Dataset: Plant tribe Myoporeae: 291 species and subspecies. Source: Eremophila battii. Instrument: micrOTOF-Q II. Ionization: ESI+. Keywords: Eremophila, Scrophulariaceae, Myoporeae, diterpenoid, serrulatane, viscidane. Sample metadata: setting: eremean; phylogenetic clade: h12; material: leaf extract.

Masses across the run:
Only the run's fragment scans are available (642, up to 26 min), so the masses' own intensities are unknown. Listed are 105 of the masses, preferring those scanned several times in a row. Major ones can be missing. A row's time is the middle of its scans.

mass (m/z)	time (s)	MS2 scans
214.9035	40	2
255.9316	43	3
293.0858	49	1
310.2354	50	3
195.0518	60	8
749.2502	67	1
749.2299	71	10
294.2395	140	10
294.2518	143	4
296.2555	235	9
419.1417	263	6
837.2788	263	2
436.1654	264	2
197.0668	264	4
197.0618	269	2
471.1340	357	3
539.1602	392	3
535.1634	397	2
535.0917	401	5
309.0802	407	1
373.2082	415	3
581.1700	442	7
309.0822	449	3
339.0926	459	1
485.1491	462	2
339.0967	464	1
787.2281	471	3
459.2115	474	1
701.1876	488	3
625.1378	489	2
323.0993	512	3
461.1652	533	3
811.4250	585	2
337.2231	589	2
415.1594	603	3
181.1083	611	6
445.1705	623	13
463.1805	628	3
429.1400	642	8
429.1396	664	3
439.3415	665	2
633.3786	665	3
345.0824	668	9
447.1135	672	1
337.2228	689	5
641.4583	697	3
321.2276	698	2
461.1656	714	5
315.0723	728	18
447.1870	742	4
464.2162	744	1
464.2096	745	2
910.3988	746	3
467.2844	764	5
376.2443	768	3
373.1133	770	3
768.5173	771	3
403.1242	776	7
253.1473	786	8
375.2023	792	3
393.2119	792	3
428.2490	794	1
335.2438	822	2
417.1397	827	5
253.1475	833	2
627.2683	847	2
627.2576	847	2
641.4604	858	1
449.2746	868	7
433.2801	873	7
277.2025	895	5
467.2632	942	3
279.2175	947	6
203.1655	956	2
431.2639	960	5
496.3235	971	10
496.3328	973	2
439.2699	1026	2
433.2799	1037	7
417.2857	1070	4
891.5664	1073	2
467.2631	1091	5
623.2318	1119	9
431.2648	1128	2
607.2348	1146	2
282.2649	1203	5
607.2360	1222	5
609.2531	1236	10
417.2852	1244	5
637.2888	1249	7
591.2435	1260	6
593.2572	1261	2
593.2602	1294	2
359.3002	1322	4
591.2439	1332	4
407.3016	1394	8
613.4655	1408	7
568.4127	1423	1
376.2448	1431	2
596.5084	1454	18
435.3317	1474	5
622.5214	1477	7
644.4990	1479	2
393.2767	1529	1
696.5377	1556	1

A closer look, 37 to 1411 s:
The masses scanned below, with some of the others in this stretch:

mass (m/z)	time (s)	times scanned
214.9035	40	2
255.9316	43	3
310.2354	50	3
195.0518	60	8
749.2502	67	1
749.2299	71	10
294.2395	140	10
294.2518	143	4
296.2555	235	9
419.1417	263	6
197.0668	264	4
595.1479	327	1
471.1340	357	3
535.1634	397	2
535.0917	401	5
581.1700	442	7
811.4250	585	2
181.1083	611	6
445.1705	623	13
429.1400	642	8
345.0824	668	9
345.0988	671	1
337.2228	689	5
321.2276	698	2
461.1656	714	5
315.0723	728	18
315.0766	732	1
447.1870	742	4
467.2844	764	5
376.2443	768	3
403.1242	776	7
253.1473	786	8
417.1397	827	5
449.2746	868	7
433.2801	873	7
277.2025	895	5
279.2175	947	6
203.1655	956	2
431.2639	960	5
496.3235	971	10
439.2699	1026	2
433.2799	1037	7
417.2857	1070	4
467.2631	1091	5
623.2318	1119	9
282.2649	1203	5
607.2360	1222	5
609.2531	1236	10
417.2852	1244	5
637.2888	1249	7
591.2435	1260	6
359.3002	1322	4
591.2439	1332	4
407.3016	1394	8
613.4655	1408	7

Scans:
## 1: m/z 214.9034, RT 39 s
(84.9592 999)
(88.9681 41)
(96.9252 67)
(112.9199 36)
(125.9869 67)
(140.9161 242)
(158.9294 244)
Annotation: Reads as inorganic or metal-containing ion.

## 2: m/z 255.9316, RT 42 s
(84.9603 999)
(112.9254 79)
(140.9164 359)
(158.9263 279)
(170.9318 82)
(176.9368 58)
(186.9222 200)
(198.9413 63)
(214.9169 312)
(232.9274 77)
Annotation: Reads as inorganic or metal-containing ion.

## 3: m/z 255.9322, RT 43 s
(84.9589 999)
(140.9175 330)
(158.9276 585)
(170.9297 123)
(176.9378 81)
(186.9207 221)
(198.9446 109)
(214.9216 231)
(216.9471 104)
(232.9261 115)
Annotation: Reads as inorganic or metal-containing ion.

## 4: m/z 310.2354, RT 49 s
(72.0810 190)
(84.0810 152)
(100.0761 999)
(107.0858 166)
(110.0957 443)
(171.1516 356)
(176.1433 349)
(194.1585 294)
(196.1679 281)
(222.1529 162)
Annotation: Tentative composition C18H32NO3+.
Peak formulas, by exact mass: 196.1679 C12H22NO+; 176.1433 C12H18N+; 110.0957 C7H12N+; 107.0858 C8H11+; 100.0761 C5H10NO+; 84.0810 C5H10N+; 72.0810 C4H10N+

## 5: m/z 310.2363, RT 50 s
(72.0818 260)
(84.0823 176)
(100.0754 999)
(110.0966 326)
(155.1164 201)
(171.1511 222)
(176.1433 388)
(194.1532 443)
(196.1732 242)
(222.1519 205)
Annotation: Tentative composition C18H32NO3+.
Peak formulas, by exact mass: 194.1532 C12H20NO+; 176.1433 C12H18N+; 110.0966 C7H12N+; 100.0754 C5H10NO+; 84.0823 C5H10N+; 72.0818 C4H10N+

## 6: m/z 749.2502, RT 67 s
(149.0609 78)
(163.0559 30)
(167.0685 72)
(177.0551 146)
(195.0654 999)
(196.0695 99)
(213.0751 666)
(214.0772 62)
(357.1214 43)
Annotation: Tentative composition C32H45O20+.
Peak formulas, by exact mass: 357.1214 C16H21O9+; 213.0751 C10H13O5+; 195.0654 C10H11O4+; 177.0551 C10H9O3+; 167.0685 C9H11O3+; 149.0609 C9H9O2+

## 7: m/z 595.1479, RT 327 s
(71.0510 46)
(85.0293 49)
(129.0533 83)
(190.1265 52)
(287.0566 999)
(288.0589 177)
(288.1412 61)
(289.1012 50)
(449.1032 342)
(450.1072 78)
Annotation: Likely formula C30H26O13 ([M+H]+, ion C30H27O13+). Class: Flavonoids.
Peak formulas, by exact mass: 289.1012 C23H13+; 287.0566 C15H11O6+; 129.0533 C6H9O3+; 85.0293 C4H5O2+; 71.0510 C4H7O+
Chance of each structure for C30H26O13 [M+H]+: 10% Tiliroside, O=C(C=Cc1ccc(O)cc1)OCC1OC(Oc2c(-c3ccc(O)cc3)oc3cc(O)cc(O)c3c2=O)C(O)C(O)C1O; 5% buddlenoid A, O=C(C=Cc1ccc(O)cc1)OCC1OC(Oc2cc(O)c3c(=O)c(O)c(-c4ccc(O)cc4)oc3c2)C(O)C(O)C1O; 4% O=C(C=Cc1ccc(O)cc1)OCC1OC(Oc2cc3c(O)cc(=O)cc-3oc2-c2ccc(O)c(O)c2)C(O)C(O)C1O; 3% 7-O-(4-Hydroxycinnamoyl) astragalin, O=C(C=Cc1ccc(O)cc1)Oc1cc(O)c2c(=O)c(OC3OC(CO)C(O)C(O)C3O)c(-c3ccc(O)cc3)oc2c1; 78% none of these

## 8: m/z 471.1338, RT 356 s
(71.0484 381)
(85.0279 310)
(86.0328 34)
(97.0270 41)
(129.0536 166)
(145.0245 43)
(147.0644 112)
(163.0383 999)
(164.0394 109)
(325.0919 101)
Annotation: Reads as metal adduct ion.

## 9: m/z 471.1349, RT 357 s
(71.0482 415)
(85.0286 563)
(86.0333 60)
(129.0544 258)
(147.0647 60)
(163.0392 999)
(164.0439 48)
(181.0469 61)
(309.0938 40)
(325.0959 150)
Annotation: Reads as metal adduct ion.

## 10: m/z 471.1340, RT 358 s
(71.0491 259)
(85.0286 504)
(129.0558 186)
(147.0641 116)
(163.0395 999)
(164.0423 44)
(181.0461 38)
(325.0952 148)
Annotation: Reads as metal adduct ion.

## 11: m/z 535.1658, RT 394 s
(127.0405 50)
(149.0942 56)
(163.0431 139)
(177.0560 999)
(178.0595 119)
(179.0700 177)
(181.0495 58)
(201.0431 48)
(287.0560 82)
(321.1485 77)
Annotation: Likely formula C22H30O15 ([M+H]+, ion C22H31O15+).
Peak formulas, by exact mass: 321.1485 C21H21O3+; 287.0560 C15H11O6+; 181.0495 C9H9O4+; 179.0700 C10H11O3+; 177.0560 C10H9O3+; 149.0942 C10H13O+; 127.0405 C6H7O3+
Chance of each structure for C22H30O15 [M+H]+: 13% COc1ccc(C=CC(=O)OCC2OC(OCC(O)C(O)C(O)C(O)C(=O)O)C(O)C(O)C2O)cc1O (in silico); 87% none of these

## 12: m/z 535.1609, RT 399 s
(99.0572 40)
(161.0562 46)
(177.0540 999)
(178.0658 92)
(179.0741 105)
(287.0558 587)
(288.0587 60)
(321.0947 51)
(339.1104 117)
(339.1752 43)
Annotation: Likely formula C22H30O15 ([M+H]+, ion C22H31O15+). A better scan would help confirm this.
Peak formulas, by exact mass: 339.1104 C16H19O8+; 321.0947 C16H17O7+; 287.0558 C15H11O6+; 177.0540 C10H9O3+

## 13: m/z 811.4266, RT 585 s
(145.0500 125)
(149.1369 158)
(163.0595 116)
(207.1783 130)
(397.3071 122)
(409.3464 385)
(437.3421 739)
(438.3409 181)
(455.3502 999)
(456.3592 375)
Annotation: Tentative composition C45H63O13+.
Peak formulas, by exact mass: 455.3502 C30H47O3+; 409.3464 C29H45O+; 397.3071 C27H41O2+; 163.0595 C6H11O5+; 145.0500 C6H9O4+

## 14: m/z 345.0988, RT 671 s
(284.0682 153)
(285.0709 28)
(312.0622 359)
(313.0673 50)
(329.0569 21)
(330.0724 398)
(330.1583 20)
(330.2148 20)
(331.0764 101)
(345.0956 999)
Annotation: [M+H]+ of C18H16O7; probably Eupatorin, COc1ccc(-c2cc(=O)c3c(O)c(OC)c(OC)cc3o2)cc1O or a near isomer. A better scan would help confirm this.

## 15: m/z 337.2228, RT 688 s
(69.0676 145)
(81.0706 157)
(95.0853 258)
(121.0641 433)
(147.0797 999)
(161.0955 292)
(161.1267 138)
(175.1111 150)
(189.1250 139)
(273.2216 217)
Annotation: Tentative composition C17H29N4O3+. This spectrum alone may not be enough to confirm it.
Peak formulas, by exact mass: 175.1111 C12H15O+; 161.1267 C7H17N2O2+; 161.0955 C11H13O+; 147.0797 C10H11O+; 121.0641 C8H9O+; 95.0853 C7H11+; 81.0706 C6H9+

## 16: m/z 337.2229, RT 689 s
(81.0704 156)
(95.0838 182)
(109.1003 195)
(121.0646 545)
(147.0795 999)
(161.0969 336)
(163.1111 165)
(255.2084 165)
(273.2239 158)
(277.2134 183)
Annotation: Tentative composition C17H29N4O3+. This spectrum alone may not be enough to confirm it.
Peak formulas, by exact mass: 255.2084 C14H27N2O2+ loss of C3H2N2O; 163.1111 C11H15O+; 161.0969 C11H13O+; 147.0795 C10H11O+; 121.0646 C8H9O+; 109.1003 C8H13+; 95.0838 C7H11+; 81.0704 C6H9+

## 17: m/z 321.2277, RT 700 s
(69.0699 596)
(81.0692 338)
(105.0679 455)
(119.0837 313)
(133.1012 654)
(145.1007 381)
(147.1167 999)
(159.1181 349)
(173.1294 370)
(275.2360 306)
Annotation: Tentative composition C16H33O6+. This spectrum alone may not be enough to confirm it.
Peak formulas, by exact mass: 159.1181 C12H15+; 147.1167 C11H15+; 145.1007 C11H13+; 133.1012 C10H13+; 119.0837 C9H11+; 105.0679 C8H9+; 81.0692 C6H9+; 69.0699 C5H9+

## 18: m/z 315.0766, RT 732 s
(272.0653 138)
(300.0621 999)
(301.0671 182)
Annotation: Reads as metal adduct ion.

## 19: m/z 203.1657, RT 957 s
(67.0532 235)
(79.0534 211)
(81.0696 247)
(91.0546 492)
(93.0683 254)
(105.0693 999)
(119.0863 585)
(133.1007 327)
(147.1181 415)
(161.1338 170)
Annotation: Composition C11H23O3+; not identified further. A better scan would help confirm this.
Peak formulas, by exact mass: 133.1007 C10H13+; 119.0863 C9H11+; 105.0693 C8H9+; 93.0683 C7H9+; 91.0546 C7H7+; 81.0696 C6H9+; 79.0534 C6H7+; 67.0532 C5H7+

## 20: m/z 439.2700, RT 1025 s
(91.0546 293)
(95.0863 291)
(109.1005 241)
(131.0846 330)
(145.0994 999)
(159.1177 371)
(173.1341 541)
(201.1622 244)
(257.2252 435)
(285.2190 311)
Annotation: Tentative composition C24H39O7+. This spectrum alone may not be enough to confirm it.
Peak formulas, by exact mass: 285.2190 C20H29O+; 257.2252 C19H29+; 201.1622 C15H21+; 173.1341 C13H17+; 159.1177 C12H15+; 145.0994 C11H13+; 131.0846 C10H11+; 109.1005 C8H13+; 95.0863 C7H11+; 91.0546 C7H7+

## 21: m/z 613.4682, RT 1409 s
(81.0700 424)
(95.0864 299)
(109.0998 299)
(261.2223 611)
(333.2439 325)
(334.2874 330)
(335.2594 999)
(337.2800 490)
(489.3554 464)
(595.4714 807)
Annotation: Tentative composition C35H65O8+.

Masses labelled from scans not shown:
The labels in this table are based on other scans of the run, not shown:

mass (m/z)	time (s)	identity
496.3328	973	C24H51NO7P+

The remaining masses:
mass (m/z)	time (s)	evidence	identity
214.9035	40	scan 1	probably an inorganic or metal-containing ion
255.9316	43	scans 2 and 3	probably an inorganic or metal-containing ion
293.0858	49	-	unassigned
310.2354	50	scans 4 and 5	tentatively C18H32NO3+
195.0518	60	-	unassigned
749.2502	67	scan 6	tentatively C32H45O20+
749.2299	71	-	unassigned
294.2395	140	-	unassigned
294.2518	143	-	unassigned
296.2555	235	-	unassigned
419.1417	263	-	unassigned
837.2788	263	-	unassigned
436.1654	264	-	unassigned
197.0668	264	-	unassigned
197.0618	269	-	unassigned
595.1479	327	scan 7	probably C30H26O13 [M+H]+
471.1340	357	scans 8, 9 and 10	probably a metal adduct ion
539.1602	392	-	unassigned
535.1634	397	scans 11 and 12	probably C22H30O15 [M+H]+
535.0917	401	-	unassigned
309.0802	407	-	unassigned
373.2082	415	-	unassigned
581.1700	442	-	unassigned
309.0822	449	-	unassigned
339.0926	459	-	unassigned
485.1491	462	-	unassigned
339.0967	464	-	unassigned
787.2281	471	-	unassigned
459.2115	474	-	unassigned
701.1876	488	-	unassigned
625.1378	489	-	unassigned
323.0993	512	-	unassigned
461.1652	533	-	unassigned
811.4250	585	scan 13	tentatively C45H63O13+
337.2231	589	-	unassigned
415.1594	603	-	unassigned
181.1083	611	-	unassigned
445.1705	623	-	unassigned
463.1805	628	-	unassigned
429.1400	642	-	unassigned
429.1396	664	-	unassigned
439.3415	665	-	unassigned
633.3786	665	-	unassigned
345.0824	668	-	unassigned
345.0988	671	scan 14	likely Eupatorin or an isomer, C18H16O7 [M+H]+
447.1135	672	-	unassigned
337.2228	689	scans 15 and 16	tentatively C17H29N4O3+
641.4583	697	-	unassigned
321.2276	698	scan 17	tentatively C16H33O6+
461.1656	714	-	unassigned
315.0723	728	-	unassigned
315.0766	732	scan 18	probably a metal adduct ion
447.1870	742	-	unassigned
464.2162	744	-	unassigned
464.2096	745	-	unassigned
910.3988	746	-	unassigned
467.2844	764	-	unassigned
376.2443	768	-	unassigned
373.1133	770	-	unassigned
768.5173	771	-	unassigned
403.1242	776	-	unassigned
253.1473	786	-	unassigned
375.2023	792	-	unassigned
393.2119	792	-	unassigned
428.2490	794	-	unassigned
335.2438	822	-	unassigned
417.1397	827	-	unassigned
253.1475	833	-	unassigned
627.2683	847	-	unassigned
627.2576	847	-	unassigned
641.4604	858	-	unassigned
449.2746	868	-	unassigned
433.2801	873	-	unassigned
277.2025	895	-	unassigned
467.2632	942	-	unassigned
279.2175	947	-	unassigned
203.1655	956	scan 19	probably C11H23O3+
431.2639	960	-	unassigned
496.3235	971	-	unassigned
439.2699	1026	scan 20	tentatively C24H39O7+
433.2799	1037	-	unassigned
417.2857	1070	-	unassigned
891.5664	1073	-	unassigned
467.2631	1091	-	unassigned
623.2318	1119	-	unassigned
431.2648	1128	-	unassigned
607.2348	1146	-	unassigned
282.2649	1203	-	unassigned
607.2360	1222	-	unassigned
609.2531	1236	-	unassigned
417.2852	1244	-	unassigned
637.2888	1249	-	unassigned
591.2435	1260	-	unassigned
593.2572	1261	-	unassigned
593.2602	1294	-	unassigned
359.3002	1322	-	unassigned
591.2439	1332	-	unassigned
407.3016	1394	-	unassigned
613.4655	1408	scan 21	tentatively C35H65O8+
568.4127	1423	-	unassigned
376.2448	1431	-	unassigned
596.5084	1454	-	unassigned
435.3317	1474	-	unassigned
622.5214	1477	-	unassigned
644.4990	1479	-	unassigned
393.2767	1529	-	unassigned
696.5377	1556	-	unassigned